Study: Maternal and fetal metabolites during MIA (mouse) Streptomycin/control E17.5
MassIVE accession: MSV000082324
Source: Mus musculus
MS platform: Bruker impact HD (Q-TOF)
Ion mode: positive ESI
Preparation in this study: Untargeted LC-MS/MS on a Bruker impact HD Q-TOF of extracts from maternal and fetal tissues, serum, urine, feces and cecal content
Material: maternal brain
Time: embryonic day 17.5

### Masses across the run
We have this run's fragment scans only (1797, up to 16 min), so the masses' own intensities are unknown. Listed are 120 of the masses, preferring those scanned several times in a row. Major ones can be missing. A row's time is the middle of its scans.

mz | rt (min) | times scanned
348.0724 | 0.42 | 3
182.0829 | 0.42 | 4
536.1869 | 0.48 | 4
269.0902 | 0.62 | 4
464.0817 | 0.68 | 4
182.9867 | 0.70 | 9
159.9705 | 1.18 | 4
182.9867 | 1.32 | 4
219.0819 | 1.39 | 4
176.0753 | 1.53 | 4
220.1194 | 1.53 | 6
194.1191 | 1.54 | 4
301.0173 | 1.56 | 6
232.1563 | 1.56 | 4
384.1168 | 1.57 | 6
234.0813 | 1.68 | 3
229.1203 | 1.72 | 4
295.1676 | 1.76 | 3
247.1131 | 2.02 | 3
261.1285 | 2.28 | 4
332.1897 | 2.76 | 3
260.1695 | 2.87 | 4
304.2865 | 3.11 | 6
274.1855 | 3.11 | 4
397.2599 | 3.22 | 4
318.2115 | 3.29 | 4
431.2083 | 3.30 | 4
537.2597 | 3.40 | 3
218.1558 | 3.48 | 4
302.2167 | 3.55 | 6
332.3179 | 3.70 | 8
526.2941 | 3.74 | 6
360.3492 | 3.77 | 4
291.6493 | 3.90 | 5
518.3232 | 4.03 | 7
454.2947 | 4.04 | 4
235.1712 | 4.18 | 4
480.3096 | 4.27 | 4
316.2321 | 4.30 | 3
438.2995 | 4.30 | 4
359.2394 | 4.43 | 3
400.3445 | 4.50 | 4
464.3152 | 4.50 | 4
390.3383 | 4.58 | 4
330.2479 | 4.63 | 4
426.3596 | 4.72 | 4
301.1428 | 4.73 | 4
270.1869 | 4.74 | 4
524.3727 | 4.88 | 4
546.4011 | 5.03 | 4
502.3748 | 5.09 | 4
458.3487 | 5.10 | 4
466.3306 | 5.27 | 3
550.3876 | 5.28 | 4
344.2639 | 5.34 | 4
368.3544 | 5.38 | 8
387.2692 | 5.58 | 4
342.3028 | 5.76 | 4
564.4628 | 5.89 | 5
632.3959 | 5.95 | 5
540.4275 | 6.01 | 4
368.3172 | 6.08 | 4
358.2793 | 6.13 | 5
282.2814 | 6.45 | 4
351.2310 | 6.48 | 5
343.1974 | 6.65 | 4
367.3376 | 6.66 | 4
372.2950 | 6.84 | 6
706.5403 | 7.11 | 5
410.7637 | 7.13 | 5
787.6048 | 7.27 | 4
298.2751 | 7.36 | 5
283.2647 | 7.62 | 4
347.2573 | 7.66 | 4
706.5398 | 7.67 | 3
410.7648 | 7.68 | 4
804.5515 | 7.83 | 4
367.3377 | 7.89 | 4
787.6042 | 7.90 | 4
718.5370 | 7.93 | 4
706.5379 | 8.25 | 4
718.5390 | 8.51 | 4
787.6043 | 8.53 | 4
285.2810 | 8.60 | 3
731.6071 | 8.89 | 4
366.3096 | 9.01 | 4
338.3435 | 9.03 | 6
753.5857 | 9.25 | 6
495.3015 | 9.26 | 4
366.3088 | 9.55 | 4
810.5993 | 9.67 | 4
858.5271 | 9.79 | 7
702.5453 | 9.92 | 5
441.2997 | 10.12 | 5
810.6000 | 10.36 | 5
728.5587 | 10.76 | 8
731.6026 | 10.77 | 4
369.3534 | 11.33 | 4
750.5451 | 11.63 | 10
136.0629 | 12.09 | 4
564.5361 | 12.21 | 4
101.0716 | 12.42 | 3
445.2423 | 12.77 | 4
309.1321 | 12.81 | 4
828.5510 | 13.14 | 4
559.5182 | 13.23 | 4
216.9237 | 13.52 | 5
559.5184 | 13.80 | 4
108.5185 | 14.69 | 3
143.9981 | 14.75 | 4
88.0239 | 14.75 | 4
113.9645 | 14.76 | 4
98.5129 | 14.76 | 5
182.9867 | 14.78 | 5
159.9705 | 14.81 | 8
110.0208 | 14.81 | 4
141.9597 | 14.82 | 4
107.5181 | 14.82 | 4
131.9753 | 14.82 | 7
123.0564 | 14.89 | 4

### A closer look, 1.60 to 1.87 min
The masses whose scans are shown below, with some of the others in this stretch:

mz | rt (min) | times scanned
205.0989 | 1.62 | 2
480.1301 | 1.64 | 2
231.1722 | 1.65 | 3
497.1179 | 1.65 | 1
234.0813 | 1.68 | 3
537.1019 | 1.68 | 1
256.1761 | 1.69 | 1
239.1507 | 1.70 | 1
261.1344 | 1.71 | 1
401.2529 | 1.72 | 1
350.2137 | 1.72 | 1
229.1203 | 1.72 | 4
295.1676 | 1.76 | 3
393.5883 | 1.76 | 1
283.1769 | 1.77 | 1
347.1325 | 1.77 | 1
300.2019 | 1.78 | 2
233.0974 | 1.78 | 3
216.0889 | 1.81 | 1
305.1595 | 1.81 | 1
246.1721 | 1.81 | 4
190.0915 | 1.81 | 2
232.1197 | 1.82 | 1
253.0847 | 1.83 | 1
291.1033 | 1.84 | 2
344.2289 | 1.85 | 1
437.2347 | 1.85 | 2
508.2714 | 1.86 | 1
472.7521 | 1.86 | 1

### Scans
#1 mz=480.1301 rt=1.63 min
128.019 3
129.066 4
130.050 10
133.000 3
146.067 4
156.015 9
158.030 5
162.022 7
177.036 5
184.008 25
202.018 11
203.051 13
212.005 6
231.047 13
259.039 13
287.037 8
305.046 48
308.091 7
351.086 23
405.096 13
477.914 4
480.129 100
C17H26N3O11S+; most likely C17H25N3O11S as [M+H]+. No structure assigned. (p = 0.94).
Peaks:
- 480.129 precursor
- 405.096 C15H21N2O9S+
- 351.086 C12H19N2O8S+
- 305.046 C10H13N2O7S+
- 212.005 C4H6NO9+
- 202.018 C7H8NO4S+
- 184.008 C7H6NO3S+
- 177.036 C8H7N3S+•
- 162.022 C5H8NO3S+
- 158.030 C2H8NO7+
- 156.015 C2H6NO7+
- 130.050 C5H8NO3+
- 129.066 C5H9N2O2+
- 128.019 CH6NO6+

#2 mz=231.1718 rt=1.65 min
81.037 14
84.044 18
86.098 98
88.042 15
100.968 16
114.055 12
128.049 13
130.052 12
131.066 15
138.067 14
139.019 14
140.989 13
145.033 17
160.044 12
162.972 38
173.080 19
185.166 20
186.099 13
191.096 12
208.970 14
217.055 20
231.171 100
Losses from the precursor: CH2O2 to 185.166. Small ions: 86.098 C5H12N+. Formula: undetermined. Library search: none.

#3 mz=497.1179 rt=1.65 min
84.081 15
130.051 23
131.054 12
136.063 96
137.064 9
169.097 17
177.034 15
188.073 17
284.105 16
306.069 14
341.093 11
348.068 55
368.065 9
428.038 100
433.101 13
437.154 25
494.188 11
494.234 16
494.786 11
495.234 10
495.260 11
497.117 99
Losses from the precursor: CH2O2 + H2O to 433.101. Small ions: 130.051 C5H8NO3+, 84.081 C5H10N+. Formula: undetermined. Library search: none.

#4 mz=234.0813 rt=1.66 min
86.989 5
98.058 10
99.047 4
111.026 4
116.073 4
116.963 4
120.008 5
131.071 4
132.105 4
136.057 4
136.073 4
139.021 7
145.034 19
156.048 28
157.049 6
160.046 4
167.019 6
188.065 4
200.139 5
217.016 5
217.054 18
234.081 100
Ion formula probably C9H16NO4S+. This spectrum alone may not be enough to confirm it.

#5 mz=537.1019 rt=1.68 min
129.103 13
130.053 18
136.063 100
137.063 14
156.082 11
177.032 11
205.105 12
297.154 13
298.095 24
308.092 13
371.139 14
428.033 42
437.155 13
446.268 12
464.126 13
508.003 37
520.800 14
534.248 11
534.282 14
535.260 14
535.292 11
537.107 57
Small ions: 156.082 C11H10N+. Formula: undetermined. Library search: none.

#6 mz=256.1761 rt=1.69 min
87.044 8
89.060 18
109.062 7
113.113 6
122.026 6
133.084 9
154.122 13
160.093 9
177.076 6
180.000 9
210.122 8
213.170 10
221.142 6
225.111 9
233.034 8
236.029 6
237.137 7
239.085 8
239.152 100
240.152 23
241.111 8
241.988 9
Losses from the precursor: HNCO to 213.170. Formula: undetermined. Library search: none.

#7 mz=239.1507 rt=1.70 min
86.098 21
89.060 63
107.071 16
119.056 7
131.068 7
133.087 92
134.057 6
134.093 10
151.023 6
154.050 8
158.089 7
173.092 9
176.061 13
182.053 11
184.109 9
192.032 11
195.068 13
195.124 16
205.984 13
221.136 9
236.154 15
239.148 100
Small ions: 107.071 C4H11O3+, 89.060 C4H9O2+, 86.098 C5H12N+. Formula: undetermined. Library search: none.

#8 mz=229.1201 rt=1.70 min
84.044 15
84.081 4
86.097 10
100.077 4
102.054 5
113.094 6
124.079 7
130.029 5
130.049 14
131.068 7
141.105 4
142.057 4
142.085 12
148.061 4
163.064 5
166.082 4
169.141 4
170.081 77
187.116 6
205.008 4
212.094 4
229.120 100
Composition C10H17N2O4+; not identified further. This scan alone may not settle the call. (p = 0.92).
Peaks:
- 229.120 precursor
- 212.094 C10H14NO4+
- 170.081 C8H12NO3+
- 148.061 C5H10NO4+
- 100.077 C5H10NO+
- 86.097 C5H12N+
- 84.081 C5H10N+
- 84.044 C4H6NO+

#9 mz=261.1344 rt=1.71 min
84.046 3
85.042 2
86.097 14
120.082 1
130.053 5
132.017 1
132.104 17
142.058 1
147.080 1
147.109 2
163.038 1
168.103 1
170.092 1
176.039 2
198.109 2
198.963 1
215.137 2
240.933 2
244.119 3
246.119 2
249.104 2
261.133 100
Small ions: 120.082 C8H10N+, 86.097 C5H12N+. Formula: undetermined. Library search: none.

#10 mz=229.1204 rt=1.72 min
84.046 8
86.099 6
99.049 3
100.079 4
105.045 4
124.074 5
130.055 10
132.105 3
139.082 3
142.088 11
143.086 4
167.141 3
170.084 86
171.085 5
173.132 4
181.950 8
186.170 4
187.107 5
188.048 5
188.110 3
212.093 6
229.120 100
Ion formula probably C10H17N2O4+. This spectrum alone may not be enough to confirm it.

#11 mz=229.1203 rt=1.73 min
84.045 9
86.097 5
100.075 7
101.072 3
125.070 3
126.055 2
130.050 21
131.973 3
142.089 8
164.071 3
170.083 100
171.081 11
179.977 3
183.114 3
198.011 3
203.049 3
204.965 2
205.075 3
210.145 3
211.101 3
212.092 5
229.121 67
Composition C10H17N2O4+; not identified further. (p = 0.94).
Peaks:
- 229.121 precursor
- 212.092 C10H14NO4+
- 170.083 C8H12NO3+
- 130.050 C5H8NO3+
- 100.075 C5H10NO+
- 86.097 C5H12N+
- 84.045 C4H6NO+

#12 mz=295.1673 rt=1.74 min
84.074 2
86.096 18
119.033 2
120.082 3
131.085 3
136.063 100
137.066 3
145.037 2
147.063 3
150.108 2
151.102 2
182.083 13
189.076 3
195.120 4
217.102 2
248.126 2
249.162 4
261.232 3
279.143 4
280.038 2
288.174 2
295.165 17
C15H23N2O4+; most likely C15H22N2O4 as [M+H]+. No structure assigned. This scan alone may not settle the call. (p = 0.75).
Peaks:
- 295.165 precursor
- 249.162 C14H21N2O2+
- 182.083 C9H12NO3+
- 136.063 C7H8N2O+•
- 86.096 C5H12N+

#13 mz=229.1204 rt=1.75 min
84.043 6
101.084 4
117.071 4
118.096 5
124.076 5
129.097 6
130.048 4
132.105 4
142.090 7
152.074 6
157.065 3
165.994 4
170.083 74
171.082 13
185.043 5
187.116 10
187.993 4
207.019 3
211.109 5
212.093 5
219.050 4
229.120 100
Composition C10H17N2O4+; not identified further. (p = 0.92). Likely class: Carboxylic acids and derivatives. This scan alone may not settle the call.
Peaks:
- 229.120 precursor
- 212.093 C10H14NO4+
- 211.109 C10H15N2O3+
- 170.083 C8H12NO3+
- 124.076 C7H10NO+
- 117.071 C9H9+

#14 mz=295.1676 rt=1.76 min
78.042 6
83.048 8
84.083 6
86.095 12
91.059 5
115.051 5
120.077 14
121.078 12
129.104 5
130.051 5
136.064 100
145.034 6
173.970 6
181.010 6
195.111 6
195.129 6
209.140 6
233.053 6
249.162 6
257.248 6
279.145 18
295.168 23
C15H23N2O4+; most likely C15H22N2O4 as [M+H]+. No structure assigned. This scan alone may not settle the call. (p = 0.75).
Peaks:
- 295.168 precursor
- 249.162 C14H21N2O2+
- 136.064 C7H8N2O+•
- 130.051 C5H8NO3+
- 115.051 C4H7N2O2+

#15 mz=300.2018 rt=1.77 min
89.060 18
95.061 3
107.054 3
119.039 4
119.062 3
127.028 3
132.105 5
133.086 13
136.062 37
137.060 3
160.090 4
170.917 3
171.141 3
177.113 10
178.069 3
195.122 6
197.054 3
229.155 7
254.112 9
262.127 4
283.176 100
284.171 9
Losses from the precursor: NH3 to 283.176. Small ions: 89.060 C4H9O2+. Formula: undetermined. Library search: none.

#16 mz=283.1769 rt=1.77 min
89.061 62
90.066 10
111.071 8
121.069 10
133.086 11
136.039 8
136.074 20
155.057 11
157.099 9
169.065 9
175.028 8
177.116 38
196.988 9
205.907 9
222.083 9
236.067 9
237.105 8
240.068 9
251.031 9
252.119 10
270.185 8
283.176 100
Tentatively Hexaethylene glycol, OCCOCCOCCOCCOCCOCCO (C12H26O7, [M+H]+).

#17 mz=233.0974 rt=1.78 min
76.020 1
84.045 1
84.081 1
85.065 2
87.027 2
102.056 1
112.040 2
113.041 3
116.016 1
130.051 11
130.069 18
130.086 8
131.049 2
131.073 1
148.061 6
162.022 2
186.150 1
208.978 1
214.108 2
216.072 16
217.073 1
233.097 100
C9H17N2O3S+; most likely C9H16N2O3S as [M+H]+. No structure assigned. (p = 0.94).
Candidates for C9H16N2O3S [M+H]+, with the chance of each:
- 0.06 C=CCCSCC(N)C(=O)NCC(=O)O (in silico)
- 0.04 CC1(C)CSCC(C(=O)NCC(=O)O)N1 (in silico)
- 0.90 other
Peaks:
- 233.097 precursor
- 162.022 C5H8NO3S+
- 131.049 C9H7O+
- 130.086 C6H12NO2+
- 130.069 C6H12NS+
- 130.051 C5H8NO3+
- 112.040 C5H6NO2+
- 102.056 C4H8NO2+
- 87.027 C4H7S+
- 85.065 C5H9O+
- 84.081 C5H10N+
- 84.045 C4H6NO+

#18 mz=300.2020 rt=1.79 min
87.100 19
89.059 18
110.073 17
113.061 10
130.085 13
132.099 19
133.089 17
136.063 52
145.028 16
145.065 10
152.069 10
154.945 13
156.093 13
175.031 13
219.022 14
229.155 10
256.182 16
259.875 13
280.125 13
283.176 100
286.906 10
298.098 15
Appears at about the same time as scan 16, and the two masses fit one molecule, C12H26O7, as [M+H]+ there and [M+NH4]+ here. From this scan alone: Losses from the precursor: NH3 to 283.176. Small ions: 113.061 C6H9O2+, 89.059 C4H9O2+. Formula: undetermined. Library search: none.

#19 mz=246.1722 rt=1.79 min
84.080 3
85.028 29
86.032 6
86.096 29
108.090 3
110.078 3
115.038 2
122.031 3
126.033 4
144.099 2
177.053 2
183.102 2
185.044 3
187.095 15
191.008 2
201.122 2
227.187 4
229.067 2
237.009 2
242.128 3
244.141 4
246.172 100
Composition C12H24NO4+; not identified further. This scan alone may not settle the call. (p = 0.91).
Peaks:
- 246.172 precursor
- 183.102 C10H15O3+
- 86.096 C5H12N+
- 85.028 C4H5O2+

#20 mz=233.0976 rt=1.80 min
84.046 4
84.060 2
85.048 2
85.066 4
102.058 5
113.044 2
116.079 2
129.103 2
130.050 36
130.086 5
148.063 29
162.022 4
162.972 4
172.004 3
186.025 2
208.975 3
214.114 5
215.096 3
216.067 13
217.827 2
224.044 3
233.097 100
Composition C9H17N2O3S+; not identified further. This scan alone may not settle the call.

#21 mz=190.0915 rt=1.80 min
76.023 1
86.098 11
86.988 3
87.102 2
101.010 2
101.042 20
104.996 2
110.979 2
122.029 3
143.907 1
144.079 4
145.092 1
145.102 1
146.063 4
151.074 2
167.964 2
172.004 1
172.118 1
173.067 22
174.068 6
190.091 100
Ion formula probably C8H16NO2S+. This scan alone may not settle the call.

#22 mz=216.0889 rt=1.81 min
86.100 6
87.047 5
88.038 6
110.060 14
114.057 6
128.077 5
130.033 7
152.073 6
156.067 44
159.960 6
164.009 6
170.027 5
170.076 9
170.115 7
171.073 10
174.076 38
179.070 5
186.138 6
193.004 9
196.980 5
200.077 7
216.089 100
Losses from the precursor: CH2O2 + H2O to 152.073, C5H7NO3 to 87.047. Formula: undetermined. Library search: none.

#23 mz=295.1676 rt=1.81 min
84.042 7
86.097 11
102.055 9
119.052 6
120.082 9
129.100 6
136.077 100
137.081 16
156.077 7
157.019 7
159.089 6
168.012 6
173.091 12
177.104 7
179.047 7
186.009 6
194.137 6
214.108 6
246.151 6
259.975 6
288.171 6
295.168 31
Tentatively H-Tyr-Leu-OH, CC(C)CC(NC(=O)C(N)Cc1ccc(O)cc1)C(=O)O or a related isomer (C15H22N2O4, [M+H]+). (p = 0.58).
Candidates for C15H22N2O4 [M+H]+, with the chance of each:
- 0.14 H-Tyr-Leu-OH, CC(C)CC(NC(=O)C(N)Cc1ccc(O)cc1)C(=O)O
- 0.03 H-Tyr-Ile-OH, CCC(C)C(NC(=O)C(N)Cc1ccc(O)cc1)C(=O)O
- 0.83 other
Peaks:
- 295.168 precursor
- 214.108 C10H16NO4+
- 179.047 C8H7N2O3+
- 177.104 C10H13N2O+
- 136.077 C8H10NO+
- 120.082 C8H10N+
- 102.055 C4H8NO2+
- 86.097 C5H12N+

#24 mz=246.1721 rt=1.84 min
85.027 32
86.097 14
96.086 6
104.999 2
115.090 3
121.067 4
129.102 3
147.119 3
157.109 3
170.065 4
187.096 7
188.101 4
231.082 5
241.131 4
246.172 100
Ion formula probably C12H24NO4+. This scan alone may not settle the call.

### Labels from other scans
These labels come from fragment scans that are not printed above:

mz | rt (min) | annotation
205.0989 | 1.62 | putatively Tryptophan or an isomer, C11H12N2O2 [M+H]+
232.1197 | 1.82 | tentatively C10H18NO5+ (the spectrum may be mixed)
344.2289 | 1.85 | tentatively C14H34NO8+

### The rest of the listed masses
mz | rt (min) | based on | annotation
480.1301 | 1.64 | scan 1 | probably C17H25N3O11S [M+H]+
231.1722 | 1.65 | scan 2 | unknown
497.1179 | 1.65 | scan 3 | unknown
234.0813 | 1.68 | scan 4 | tentatively C9H16NO4S+
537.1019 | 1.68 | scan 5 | unknown
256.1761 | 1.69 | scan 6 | unknown
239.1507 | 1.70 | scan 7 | unknown
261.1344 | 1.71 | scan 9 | unknown
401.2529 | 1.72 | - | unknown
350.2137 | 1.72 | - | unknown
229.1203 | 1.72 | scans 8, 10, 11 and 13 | probably C10H17N2O4+
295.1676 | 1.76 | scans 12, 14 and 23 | tentatively H-Tyr-Leu-OH or an isomer, C15H22N2O4 [M+H]+
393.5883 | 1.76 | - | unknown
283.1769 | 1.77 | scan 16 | tentatively Hexaethylene glycol, C12H26O7 [M+H]+, usually a lab contaminant
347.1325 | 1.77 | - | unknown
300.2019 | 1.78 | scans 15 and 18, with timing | probably [M+NH4]+ of the molecule that gives 283.1769 (tentatively Hexaethylene glycol), usually a lab contaminant
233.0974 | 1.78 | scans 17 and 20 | probably C9H16N2O3S [M+H]+
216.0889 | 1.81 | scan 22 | unknown
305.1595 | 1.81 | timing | probably [M+Na]+ of the molecule that gives 283.1769 (tentatively Hexaethylene glycol), usually a lab contaminant
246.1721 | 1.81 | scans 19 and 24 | probably C12H24NO4+
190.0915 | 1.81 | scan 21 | tentatively C8H16NO2S+
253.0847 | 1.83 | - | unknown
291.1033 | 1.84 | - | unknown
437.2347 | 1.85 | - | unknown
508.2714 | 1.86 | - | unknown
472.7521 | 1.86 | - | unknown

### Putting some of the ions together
- At 1.77 min, 3 masses probably come from one molecule, tentatively Hexaethylene glycol (C12H26O7), usually a lab contaminant: 283.1769 [M+H]+, 305.1595 [M+Na]+ and 300.2019 [M+NH4]+.